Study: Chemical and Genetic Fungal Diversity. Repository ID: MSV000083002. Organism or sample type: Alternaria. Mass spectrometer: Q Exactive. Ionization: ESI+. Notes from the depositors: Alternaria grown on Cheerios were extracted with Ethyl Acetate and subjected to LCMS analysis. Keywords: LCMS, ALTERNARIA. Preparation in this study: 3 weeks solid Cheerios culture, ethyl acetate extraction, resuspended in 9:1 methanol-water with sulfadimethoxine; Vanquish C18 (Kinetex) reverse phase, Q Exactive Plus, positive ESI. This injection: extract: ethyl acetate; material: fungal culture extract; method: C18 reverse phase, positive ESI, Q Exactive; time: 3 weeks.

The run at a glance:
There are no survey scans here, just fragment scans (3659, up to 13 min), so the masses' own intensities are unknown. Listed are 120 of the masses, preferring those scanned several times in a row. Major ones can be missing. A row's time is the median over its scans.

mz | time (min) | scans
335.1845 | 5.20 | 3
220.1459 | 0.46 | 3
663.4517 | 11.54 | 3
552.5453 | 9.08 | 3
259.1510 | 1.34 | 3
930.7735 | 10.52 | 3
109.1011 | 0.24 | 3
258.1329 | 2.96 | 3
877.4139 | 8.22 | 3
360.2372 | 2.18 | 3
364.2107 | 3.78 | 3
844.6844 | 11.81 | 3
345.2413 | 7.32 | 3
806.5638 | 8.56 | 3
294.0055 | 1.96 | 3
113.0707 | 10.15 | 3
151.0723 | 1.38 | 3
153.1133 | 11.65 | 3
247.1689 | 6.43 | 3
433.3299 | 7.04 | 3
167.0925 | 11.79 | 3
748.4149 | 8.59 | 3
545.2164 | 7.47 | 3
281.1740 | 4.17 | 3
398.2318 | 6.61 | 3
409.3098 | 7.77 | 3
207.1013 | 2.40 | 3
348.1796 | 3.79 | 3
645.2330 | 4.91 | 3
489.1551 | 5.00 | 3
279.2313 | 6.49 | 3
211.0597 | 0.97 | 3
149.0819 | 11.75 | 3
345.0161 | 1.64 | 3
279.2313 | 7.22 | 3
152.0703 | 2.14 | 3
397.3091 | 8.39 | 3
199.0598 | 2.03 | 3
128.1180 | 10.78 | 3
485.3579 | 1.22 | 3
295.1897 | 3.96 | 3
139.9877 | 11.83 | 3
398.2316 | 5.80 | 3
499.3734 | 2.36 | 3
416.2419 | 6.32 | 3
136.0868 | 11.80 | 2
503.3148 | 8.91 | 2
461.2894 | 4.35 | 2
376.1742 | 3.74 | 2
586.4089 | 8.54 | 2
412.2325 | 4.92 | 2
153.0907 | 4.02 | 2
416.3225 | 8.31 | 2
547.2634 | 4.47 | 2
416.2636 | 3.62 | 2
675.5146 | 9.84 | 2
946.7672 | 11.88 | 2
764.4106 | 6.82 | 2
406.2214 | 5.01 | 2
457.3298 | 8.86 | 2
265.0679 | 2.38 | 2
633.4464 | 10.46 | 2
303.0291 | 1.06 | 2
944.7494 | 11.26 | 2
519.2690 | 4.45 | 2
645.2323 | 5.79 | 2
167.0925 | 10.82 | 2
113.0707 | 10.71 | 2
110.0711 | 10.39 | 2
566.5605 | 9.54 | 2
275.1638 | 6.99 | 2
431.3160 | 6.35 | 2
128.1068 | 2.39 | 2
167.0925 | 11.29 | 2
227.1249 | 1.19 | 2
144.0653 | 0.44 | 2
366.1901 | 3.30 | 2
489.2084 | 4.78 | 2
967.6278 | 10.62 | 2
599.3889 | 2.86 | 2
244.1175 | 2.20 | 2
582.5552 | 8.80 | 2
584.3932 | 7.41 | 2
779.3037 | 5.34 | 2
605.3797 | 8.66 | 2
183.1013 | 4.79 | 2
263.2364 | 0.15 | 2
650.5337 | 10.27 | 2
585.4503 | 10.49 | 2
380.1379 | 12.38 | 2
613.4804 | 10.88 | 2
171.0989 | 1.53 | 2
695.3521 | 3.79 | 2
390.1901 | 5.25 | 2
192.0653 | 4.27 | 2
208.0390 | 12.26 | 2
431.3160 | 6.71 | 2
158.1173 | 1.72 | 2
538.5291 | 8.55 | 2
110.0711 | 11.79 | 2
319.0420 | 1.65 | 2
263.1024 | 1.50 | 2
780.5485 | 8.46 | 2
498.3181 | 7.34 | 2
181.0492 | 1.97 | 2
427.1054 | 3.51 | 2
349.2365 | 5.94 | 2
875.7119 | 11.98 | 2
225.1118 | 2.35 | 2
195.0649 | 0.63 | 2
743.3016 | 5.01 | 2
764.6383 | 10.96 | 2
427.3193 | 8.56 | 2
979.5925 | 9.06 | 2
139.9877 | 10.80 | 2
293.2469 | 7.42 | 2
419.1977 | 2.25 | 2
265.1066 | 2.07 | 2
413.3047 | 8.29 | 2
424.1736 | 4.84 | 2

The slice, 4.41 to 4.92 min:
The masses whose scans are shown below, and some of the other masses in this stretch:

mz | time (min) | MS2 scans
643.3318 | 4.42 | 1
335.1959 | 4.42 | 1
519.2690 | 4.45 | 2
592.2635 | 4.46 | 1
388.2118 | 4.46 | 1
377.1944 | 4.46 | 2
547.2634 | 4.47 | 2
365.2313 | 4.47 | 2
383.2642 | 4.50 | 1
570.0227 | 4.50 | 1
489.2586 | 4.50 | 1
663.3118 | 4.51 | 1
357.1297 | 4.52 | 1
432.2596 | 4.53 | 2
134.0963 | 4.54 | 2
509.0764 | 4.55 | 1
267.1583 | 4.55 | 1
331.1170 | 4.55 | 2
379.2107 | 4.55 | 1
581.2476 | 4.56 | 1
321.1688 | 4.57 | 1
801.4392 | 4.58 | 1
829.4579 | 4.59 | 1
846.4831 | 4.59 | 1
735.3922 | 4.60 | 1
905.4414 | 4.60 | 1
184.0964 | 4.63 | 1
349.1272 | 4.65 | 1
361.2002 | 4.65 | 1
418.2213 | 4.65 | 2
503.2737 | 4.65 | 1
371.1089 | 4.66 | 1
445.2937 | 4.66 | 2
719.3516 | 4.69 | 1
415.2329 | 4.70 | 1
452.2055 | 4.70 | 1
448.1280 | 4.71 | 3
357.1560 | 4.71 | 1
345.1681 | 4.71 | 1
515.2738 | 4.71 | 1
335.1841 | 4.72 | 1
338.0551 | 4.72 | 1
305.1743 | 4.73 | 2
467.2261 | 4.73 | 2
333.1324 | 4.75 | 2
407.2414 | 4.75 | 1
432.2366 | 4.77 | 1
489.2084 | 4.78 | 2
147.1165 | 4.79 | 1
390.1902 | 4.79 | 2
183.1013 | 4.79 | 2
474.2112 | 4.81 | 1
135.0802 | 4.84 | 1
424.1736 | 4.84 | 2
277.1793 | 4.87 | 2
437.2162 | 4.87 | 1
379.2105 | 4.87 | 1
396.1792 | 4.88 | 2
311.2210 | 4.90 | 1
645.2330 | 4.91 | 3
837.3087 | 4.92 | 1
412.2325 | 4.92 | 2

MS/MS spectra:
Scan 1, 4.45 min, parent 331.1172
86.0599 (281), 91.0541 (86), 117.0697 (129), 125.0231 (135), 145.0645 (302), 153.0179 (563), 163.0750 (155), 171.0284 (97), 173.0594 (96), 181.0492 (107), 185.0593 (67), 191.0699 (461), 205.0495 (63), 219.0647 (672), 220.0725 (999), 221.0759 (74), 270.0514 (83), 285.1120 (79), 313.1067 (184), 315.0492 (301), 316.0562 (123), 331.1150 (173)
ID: Ion C18H19O6+, likely [M+H]+ of C18H18O6; structure open.
Assigned peaks:
  91.0541 = C7H7+
  117.0697 = C9H9+
  125.0231 = C6H5O3+
  145.0645 = C10H9O+
  153.0179 = C7H5O4+
  163.0750 = C10H11O2+
  171.0284 = C7H7O5+
  173.0594 = C11H9O2+
  181.0492 = C9H9O4+
  185.0593 = C12H9O2+
  191.0699 = C11H11O3+
  205.0495 = C11H9O4+
  219.0647 = C12H11O4+
  220.0725 = C12H12O4+•
  285.1120 = C17H17O4+
  313.1067 = C18H17O5+
  331.1150 = C18H19O6+ (precursor)

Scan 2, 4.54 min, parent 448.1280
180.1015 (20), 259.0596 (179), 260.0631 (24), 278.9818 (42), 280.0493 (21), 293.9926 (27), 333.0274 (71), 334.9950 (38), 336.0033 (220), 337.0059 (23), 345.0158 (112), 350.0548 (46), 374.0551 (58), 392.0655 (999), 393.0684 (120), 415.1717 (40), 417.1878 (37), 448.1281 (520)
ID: Mass differences fit C4H8 to 392.0655. Tentative formulas, best first: C18H28NO8P2+ 0.38. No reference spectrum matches.

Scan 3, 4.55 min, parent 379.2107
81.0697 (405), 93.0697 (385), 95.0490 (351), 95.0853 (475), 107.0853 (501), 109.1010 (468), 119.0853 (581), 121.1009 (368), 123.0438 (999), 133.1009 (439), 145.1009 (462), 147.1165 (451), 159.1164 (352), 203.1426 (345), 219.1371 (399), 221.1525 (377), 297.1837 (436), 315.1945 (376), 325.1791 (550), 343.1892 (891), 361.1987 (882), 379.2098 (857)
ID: Ion C21H31O6+, likely [M+H]+ of C21H30O6; structure open.
Assigned peaks:
  81.0697 = C6H9+
  93.0697 = C7H9+
  95.0490 = C6H7O+
  95.0853 = C7H11+
  107.0853 = C8H11+
  109.1010 = C8H13+
  119.0853 = C9H11+
  121.1009 = C9H13+
  123.0438 = C7H7O2+
  145.1009 = C11H13+
  147.1165 = C11H15+
  159.1164 = C12H15+
  203.1426 = C14H19O+
  219.1371 = C14H19O2+
  221.1525 = C14H21O2+
  297.1837 = C20H25O2+
  315.1945 = C20H27O3+
  325.1791 = C21H25O3+
  343.1892 = C21H27O4+
  379.2098 = C21H31O6+ (precursor)

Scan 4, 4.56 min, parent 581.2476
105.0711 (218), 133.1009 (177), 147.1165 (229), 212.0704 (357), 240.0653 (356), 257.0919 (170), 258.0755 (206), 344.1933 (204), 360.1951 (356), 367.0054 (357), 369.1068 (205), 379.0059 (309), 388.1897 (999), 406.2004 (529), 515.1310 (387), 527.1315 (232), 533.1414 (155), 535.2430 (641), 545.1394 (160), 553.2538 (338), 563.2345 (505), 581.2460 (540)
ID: Mass differences fit CO to 553.2538, CH2O2 to 535.2430. Tentative formulas, best first: C31H37N2O9+ 0.81. Top candidate: [M+H]+ of C31H36N2O9. Under C31H37N2O9+: fragment formulas: 553.2538 C30H37N2O8+, 535.2430 C30H35N2O7+, 406.2004 C25H28NO4+, 388.1897 C25H26NO3+, 369.1068 C19H17N2O6+, 360.1951 C24H26NO2+, 258.0755 C14H12NO4+, 257.0919 C14H13N2O3+, 240.0653 C14H10NO3+, 212.0704 C13H10NO2+, 147.1165 C11H15+. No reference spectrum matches.

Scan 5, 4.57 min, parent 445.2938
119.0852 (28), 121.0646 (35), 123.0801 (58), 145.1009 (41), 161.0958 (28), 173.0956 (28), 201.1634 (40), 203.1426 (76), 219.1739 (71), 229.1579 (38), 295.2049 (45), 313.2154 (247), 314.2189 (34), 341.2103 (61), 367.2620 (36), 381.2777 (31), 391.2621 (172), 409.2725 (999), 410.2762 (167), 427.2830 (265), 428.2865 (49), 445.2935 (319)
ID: The ion is C27H41O5+.
Assigned peaks:
  123.0801 = C8H11O+
  145.1009 = C11H13+
  203.1426 = C14H19O+
  219.1739 = C15H23O+
  295.2049 = C21H27O+
  313.2154 = C21H29O2+
  341.2103 = C22H29O3+
  391.2621 = C27H35O2+
  409.2725 = C27H37O3+
  427.2830 = C27H39O4+
  445.2935 = C27H41O5+ (precursor)

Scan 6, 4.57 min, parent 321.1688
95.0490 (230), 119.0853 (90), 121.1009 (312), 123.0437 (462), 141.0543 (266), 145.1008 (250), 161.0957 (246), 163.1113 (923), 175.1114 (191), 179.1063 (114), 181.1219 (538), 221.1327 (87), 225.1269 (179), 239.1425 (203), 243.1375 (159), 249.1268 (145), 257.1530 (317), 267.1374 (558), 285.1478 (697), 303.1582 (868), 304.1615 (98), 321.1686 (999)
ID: The ion is C18H25O5+.
Assigned peaks:
  95.0490 = C6H7O+
  119.0853 = C9H11+
  121.1009 = C9H13+
  123.0437 = C7H7O2+
  141.0543 = C7H9O3+
  145.1008 = C11H13+
  161.0957 = C11H13O+
  163.1113 = C11H15O+
  175.1114 = C12H15O+
  179.1063 = C11H15O2+
  181.1219 = C11H17O2+
  221.1327 = C17H17+
  225.1269 = C16H17O+
  239.1425 = C17H19O+
  243.1375 = C16H19O2+
  249.1268 = C18H17O+
  257.1530 = C17H21O2+
  267.1374 = C18H19O2+
  285.1478 = C18H21O3+
  303.1582 = C18H23O4+
  321.1686 = C18H25O5+ (precursor)

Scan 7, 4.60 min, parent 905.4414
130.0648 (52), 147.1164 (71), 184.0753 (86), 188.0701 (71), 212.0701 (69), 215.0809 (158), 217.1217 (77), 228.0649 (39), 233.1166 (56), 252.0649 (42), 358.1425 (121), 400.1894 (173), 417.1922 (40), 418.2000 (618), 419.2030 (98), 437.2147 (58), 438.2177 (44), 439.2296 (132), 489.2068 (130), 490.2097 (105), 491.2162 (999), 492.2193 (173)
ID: Fragments with one fitting formula: 147.1164 C11H15+, 130.0648 C9H8N+. No confident formula. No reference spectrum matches.

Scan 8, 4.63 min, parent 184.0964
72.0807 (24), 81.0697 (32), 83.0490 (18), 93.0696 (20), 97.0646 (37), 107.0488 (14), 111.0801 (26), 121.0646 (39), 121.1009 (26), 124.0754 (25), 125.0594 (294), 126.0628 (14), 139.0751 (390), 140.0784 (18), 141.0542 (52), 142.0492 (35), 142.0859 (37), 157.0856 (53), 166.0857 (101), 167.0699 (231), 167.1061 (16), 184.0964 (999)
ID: Ion C9H14NO3+, likely [M+H]+ of C9H13NO3; structure open.
Structure candidates for C9H13NO3 [M+H]+, most likely first:
  3-Aipta, CC(=O)C1=C(O)C(C(C)C)NC1=O, p=0.15
  not listed, p=0.85
Assigned peaks:
  72.0807 = C4H10N+
  81.0697 = C6H9+
  83.0490 = C5H7O+
  93.0696 = C7H9+
  97.0646 = C6H9O+
  111.0801 = C7H11O+
  121.0646 = C8H9O+
  124.0754 = C7H10NO+
  125.0594 = C7H9O2+
  139.0751 = C8H11O2+
  141.0542 = C7H9O3+
  142.0492 = C6H8NO3+
  142.0859 = C7H12NO2+
  157.0856 = C8H13O3+
  166.0857 = C9H12NO2+
  167.0699 = C9H11O3+
  184.0964 = C9H14NO3+ (precursor)

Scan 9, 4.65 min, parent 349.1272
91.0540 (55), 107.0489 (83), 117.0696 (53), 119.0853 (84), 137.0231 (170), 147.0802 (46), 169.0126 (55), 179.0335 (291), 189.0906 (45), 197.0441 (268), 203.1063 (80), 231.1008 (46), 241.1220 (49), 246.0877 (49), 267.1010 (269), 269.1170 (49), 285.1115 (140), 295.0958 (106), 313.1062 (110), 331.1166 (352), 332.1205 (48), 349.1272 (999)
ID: The ion is C18H21O7+.
Assigned peaks:
  91.0540 = C7H7+
  107.0489 = C7H7O+
  117.0696 = C9H9+
  119.0853 = C9H11+
  137.0231 = C7H5O3+
  147.0802 = C10H11O+
  169.0126 = C7H5O5+
  179.0335 = C9H7O4+
  189.0906 = C12H13O2+
  197.0441 = C9H9O5+
  203.1063 = C13H15O2+
  231.1008 = C14H15O3+
  241.1220 = C16H17O2+
  246.0877 = C14H14O4+•
  267.1010 = C17H15O3+
  269.1170 = C17H17O3+
  285.1115 = C17H17O4+
  295.0958 = C18H15O4+
  313.1062 = C18H17O5+
  331.1166 = C18H19O6+
  349.1272 = C18H21O7+ (precursor)

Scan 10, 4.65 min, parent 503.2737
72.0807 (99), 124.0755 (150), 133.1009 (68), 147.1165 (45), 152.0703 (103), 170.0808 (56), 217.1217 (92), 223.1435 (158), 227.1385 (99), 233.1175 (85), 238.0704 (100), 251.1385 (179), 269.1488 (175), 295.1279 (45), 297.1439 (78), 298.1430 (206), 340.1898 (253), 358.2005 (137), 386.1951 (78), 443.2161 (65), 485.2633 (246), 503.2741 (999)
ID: Formula C27H38N2O7 ([M+H]+), rings plus double bonds: 10. No structure assigned.
Assigned peaks:
  72.0807 = C4H10N+
  124.0755 = C7H10NO+
  147.1165 = C11H15+
  152.0703 = C8H10NO2+
  170.0808 = C8H12NO3+
  217.1217 = C14H17O2+
  223.1435 = C12H19N2O2+
  227.1385 = C11H19N2O3+
  233.1175 = C14H17O3+
  238.0704 = C11H12NO5+
  251.1385 = C13H19N2O3+
  269.1488 = C13H21N2O4+
  295.1279 = C14H19N2O5+
  297.1439 = C14H21N2O5+
  298.1430 = C18H20NO3+
  340.1898 = C21H26NO3+
  358.2005 = C21H28NO4+
  386.1951 = C22H28NO5+
  443.2161 = C24H31N2O6+
  485.2633 = C27H37N2O6+
  503.2741 = C27H39N2O7+ (precursor)

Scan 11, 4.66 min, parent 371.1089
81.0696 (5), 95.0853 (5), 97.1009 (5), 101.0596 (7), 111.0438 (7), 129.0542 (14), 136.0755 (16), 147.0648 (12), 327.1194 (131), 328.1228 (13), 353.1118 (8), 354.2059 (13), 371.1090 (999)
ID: Ion C18H20NaO7+, likely [M+Na]+ of C18H20O7; structure open. This scan alone may not settle the call.
Assigned peaks:
  101.0596 = C5H9O2+
  111.0438 = C6H7O2+
  129.0542 = C6H9O3+
  147.0648 = C6H11O4+
  327.1194 = C17H20NaO5+
  371.1090 = C18H20NaO7+ (precursor)

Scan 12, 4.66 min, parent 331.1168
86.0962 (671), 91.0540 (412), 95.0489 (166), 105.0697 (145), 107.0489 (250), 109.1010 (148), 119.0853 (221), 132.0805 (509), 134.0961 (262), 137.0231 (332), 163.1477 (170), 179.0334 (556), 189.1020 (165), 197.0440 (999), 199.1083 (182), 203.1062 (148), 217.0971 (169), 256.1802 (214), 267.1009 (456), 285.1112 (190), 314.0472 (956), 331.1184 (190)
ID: Mass differences fit CH2O2 to 285.1112, CH2O2 + H2O to 267.1009. Fragments with one fitting formula: 134.0961 C9H12N+, 132.0805 C9H10N+, 119.0853 C9H11+, 109.1010 C8H13+, 107.0489 C7H7O+, 105.0697 C8H9+, 95.0489 C6H7O+, 91.0540 C7H7+, 86.0962 C5H12N+. No confident formula. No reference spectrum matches.

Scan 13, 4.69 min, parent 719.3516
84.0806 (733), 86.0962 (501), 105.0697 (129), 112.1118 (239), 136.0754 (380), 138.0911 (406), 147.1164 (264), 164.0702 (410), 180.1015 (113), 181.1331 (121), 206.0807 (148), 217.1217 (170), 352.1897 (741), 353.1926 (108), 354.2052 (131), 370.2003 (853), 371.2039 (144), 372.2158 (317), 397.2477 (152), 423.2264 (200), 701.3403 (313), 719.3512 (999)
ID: Mass differences fit H2O to 701.3403. Tentative formulas, best first: C40H51N2O10+ 0.54. Top candidate: [M+H]+ of C40H50N2O10. Under C40H51N2O10+: fragment formulas: 701.3403 C40H49N2O9+, 423.2264 C25H31N2O4+, 397.2477 C24H33N2O3+, 372.2158 C22H30NO4+, 370.2003 C22H28NO4+, 354.2052 C22H28NO3+, 352.1897 C22H26NO3+, 217.1217 C14H17O2+, 206.0807 C11H12NO3+, 181.1331 C10H17N2O+, 180.1015 C10H14NO2+, 164.0702 C9H10NO2+, 147.1164 C11H15+, 138.0911 C8H12NO+, 136.0754 C8H10NO+, 112.1118 C7H14N+, 105.0697 C8H9+, 86.0962 C5H12N+, 84.0806 C5H10N+. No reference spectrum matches.

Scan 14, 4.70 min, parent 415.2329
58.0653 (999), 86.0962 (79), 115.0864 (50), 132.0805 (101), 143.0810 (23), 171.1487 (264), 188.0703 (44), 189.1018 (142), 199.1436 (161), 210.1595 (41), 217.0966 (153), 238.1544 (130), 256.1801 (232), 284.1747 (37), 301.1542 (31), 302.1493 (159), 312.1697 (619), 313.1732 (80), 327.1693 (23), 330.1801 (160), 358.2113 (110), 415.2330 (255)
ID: [M+H]+, C22H30N4O4, C1(=Cc2ccccc2)C(=O)NCC(=O)N(C)C(C)C(=O)NC(CC(C)C)C(=O)N1C, Tentoxin [level 2] Regioisomers cannot be ruled out by MS2. Class: Organic acids and derivatives / Carboxylic acids and derivatives.
Assigned peaks:
  58.0653 = C3H8N+
  86.0962 = C5H12N+
  115.0864 = C5H11N2O+
  132.0805 = C9H10N+
  143.0810 = C6H11N2O2+
  171.1487 = C9H19N2O+
  188.0703 = C11H10NO2+
  189.1018 = C11H13N2O+
  199.1436 = C10H19N2O2+
  210.1595 = C11H20N3O+
  217.0966 = C12H13N2O2+
  238.1544 = C12H20N3O2+
  256.1801 = C16H22N3+
  284.1747 = C17H22N3O+
  301.1542 = C17H21N2O3+
  302.1493 = C16H20N3O3+
  312.1697 = C18H22N3O2+
  327.1693 = C19H23N2O3+
  330.1801 = C18H24N3O3+
  358.2113 = C20H28N3O3+
  415.2330 = C22H31N4O4+ (precursor)

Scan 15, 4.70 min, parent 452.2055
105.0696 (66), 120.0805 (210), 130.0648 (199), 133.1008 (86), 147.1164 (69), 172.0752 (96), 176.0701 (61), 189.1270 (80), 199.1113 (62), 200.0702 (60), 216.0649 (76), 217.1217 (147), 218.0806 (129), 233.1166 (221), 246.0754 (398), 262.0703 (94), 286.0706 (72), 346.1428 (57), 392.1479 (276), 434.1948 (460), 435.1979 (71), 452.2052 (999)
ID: The ion is C26H30NO6+.
Assigned peaks:
  105.0696 = C8H9+
  120.0805 = C8H10N+
  130.0648 = C9H8N+
  147.1164 = C11H15+
  172.0752 = C11H10NO+
  176.0701 = C10H10NO2+
  189.1270 = C13H17O+
  199.1113 = C14H15O+
  200.0702 = C12H10NO2+
  216.0649 = C12H10NO3+
  217.1217 = C14H17O2+
  218.0806 = C12H12NO3+
  233.1166 = C14H17O3+
  246.0754 = C13H12NO4+
  262.0703 = C13H12NO5+
  286.0706 = C15H12NO5+
  346.1428 = C22H20NO3+
  392.1479 = C23H22NO5+
  434.1948 = C26H28NO5+
  452.2052 = C26H30NO6+ (precursor)

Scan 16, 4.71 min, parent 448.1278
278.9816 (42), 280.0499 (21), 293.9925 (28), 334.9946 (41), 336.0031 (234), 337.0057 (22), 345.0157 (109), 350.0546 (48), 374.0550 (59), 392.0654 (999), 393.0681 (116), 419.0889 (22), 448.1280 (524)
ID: Reads as metal adduct ion.

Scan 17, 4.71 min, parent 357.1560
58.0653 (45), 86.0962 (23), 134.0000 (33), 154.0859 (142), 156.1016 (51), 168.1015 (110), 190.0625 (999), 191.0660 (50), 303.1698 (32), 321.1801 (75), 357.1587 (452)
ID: Fragments with one fitting formula: 156.1016 C8H14NO2+, 154.0859 C8H12NO2+. Tentative formulas, best first: C16H26N2O5P+ 0.10. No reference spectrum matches.

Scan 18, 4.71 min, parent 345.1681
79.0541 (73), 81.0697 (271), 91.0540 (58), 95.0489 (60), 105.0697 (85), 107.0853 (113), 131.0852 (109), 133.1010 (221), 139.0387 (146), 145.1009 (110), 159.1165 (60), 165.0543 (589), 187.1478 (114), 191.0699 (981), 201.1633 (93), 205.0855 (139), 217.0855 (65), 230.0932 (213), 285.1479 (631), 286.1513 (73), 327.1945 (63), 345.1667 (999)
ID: Mass differences fit C2H4O2 to 285.1479. Fragments with one fitting formula: 159.1165 C12H15+, 145.1009 C11H13+, 139.0387 C7H7O3+, 131.0852 C10H11+, 107.0853 C8H11+, 105.0697 C8H9+, 95.0489 C6H7O+, 91.0540 C7H7+, 81.0697 C6H9+, 79.0541 C6H7+. Tentative formulas, best first: C20H25O5+ 0.44. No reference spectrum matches.

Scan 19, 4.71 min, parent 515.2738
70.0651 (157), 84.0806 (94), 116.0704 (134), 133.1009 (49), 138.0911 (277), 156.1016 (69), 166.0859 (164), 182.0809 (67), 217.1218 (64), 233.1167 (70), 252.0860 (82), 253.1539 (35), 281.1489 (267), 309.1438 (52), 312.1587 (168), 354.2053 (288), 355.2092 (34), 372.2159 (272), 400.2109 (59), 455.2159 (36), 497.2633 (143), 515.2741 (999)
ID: Precursor ion composition C28H39N2O7+; no structure assigned.
Assigned peaks:
  70.0651 = C4H8N+
  84.0806 = C5H10N+
  116.0704 = C5H10NO2+
  138.0911 = C8H12NO+
  156.1016 = C8H14NO2+
  166.0859 = C9H12NO2+
  182.0809 = C9H12NO3+
  217.1218 = C14H17O2+
  233.1167 = C14H17O3+
  252.0860 = C12H14NO5+
  253.1539 = C13H21N2O3+
  281.1489 = C14H21N2O4+
  309.1438 = C15H21N2O5+
  312.1587 = C19H22NO3+
  354.2053 = C22H28NO3+
  372.2159 = C22H30NO4+
  400.2109 = C23H30NO5+
  455.2159 = C25H31N2O6+
  497.2633 = C28H37N2O6+
  515.2741 = C28H39N2O7+ (precursor)

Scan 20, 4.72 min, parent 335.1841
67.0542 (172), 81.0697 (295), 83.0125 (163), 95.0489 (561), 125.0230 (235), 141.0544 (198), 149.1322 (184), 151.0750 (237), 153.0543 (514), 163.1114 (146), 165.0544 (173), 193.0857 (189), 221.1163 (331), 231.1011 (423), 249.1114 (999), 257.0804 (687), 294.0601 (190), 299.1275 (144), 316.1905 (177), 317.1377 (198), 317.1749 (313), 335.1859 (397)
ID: Ion formula probably C19H27O5+. This scan alone may not settle the call.
Structure candidates for C19H26O5 [M+H]+, most likely first:
  Methyl nortricycloalternarate, COC(=O)CCC(C)C1=CCC2(C)OC3=C(CC12)C(=O)CCC3O, p=0.10
  not listed, p=0.90
Assigned peaks:
  67.0542 = C5H7+
  81.0697 = C6H9+
  83.0125 = C4H3O2+
  95.0489 = C6H7O+
  125.0230 = C6H5O3+
  141.0544 = C7H9O3+
  149.1322 = C11H17+
  151.0750 = C9H11O2+
  153.0543 = C8H9O3+
  163.1114 = C11H15O+
  165.0544 = C9H9O3+
  193.0857 = C11H13O3+
  221.1163 = C13H17O3+
  231.1011 = C14H15O3+
  249.1114 = C14H17O4+
  317.1749 = C19H25O4+
  335.1859 = C19H27O5+ (precursor)

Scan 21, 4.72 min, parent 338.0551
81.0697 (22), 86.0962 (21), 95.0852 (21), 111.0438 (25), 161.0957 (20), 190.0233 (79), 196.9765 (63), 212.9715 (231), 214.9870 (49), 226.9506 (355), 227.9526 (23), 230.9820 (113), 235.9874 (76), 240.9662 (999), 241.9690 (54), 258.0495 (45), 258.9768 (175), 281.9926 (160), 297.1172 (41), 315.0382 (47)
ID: Reads as inorganic or metal-containing ion.

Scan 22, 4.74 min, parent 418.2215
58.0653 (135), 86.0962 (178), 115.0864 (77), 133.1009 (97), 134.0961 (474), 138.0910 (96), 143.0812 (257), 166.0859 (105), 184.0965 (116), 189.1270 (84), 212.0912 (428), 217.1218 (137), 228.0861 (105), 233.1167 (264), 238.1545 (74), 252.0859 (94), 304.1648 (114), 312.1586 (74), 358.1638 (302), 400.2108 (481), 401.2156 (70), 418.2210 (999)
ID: The ion is C23H32NO6+.
Assigned peaks:
  58.0653 = C3H8N+
  86.0962 = C5H12N+
  134.0961 = C9H12N+
  138.0910 = C8H12NO+
  166.0859 = C9H12NO2+
  184.0965 = C9H14NO3+
  189.1270 = C13H17O+
  212.0912 = C10H14NO4+
  217.1218 = C14H17O2+
  228.0861 = C10H14NO5+
  233.1167 = C14H17O3+
  252.0859 = C12H14NO5+
  312.1586 = C19H22NO3+
  358.1638 = C20H24NO5+
  400.2108 = C23H30NO5+
  418.2210 = C23H32NO6+ (precursor)

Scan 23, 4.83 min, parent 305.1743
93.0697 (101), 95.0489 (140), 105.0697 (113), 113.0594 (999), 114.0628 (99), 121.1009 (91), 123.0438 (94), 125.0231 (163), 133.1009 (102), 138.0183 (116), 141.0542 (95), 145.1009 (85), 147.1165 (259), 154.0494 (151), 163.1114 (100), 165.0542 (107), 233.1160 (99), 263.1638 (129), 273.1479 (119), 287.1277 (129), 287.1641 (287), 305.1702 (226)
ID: The ion is C18H25O4+.
Assigned peaks:
  93.0697 = C7H9+
  95.0489 = C6H7O+
  105.0697 = C8H9+
  113.0594 = C6H9O2+
  121.1009 = C9H13+
  123.0438 = C7H7O2+
  125.0231 = C6H5O3+
  141.0542 = C7H9O3+
  145.1009 = C11H13+
  147.1165 = C11H15+
  163.1114 = C11H15O+
  165.0542 = C9H9O3+
  233.1160 = C14H17O3+
  263.1638 = C16H23O3+
  273.1479 = C17H21O3+
  287.1641 = C18H23O3+

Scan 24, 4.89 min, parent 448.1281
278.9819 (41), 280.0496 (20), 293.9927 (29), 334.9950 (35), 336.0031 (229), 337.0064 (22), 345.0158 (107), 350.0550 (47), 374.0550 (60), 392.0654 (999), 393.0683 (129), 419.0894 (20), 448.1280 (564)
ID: Reads as metal adduct ion.

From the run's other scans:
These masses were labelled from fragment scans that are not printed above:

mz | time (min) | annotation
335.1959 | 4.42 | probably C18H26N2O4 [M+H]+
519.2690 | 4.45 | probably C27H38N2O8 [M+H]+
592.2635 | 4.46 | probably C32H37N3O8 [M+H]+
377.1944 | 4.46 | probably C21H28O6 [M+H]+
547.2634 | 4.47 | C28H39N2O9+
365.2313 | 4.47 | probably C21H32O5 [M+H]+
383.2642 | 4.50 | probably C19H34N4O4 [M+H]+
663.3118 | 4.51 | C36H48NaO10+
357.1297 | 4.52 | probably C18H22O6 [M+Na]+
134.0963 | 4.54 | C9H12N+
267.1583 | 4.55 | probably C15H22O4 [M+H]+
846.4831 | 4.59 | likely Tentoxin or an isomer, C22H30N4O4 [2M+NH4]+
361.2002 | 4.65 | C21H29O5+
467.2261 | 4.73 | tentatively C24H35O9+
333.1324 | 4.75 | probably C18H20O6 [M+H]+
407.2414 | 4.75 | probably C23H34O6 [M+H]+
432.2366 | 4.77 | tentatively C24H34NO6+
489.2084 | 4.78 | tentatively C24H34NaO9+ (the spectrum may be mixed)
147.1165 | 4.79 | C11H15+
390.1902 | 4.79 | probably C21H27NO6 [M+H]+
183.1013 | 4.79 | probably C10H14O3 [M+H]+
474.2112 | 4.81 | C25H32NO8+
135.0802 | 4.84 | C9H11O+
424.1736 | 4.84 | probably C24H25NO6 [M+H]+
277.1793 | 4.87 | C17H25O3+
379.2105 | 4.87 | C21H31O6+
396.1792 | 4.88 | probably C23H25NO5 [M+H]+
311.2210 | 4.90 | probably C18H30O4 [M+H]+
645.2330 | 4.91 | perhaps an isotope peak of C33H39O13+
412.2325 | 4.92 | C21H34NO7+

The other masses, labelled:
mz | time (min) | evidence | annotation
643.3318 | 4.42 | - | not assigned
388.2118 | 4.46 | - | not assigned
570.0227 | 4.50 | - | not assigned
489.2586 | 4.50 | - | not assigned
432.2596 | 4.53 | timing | probably [M+NH4]+ of the molecule that gives 846.4831 (likely Tentoxin or an isomer)
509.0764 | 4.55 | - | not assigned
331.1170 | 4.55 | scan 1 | probably C18H18O6 [M+H]+
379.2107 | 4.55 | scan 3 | probably C21H30O6 [M+H]+
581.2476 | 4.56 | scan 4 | not assigned
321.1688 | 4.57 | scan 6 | C18H25O5+
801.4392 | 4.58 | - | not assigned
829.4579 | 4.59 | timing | probably [2M+H]+ of the molecule that gives 846.4831 (likely Tentoxin or an isomer)
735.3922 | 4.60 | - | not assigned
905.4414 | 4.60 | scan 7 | not assigned
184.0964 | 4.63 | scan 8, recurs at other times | probably C9H13NO3 [M+H]+ (perhaps background, or a peak's tail)
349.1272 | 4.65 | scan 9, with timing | probably [M+H]+ of the molecule that gives 371.1089 (C18H20O7)
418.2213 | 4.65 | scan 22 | C23H32NO6+
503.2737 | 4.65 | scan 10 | probably C27H38N2O7 [M+H]+
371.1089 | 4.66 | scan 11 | probably C18H20O7 [M+Na]+
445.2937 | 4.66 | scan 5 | C27H41O5+
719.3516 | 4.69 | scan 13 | not assigned
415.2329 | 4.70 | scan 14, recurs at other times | putatively Tentoxin or an isomer, C22H30N4O4 [M+H]+ (perhaps background, or a peak's tail)
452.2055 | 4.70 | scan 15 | C26H30NO6+
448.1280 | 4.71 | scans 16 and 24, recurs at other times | probably a metal adduct ion (perhaps background, or a peak's tail)
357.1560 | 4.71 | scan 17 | not assigned
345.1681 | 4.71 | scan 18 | not assigned
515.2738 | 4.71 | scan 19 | C28H39N2O7+
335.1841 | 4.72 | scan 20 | tentatively C19H27O5+
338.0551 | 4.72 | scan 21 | probably an inorganic or metal-containing ion
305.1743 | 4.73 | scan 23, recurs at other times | C18H25O4+ (perhaps background, or a peak's tail)
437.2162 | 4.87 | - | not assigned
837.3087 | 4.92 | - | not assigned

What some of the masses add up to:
- At 4.59 min, 3 masses probably come from one molecule, likely Tentoxin or an isomer (C22H30N4O4): 846.4831 [2M+NH4]+, 432.2596 [M+NH4]+ and 829.4579 [2M+H]+.
- At 4.66 min, 2 masses probably come from one molecule, C18H20O7: 371.1089 [M+Na]+ and 349.1272 [M+H]+.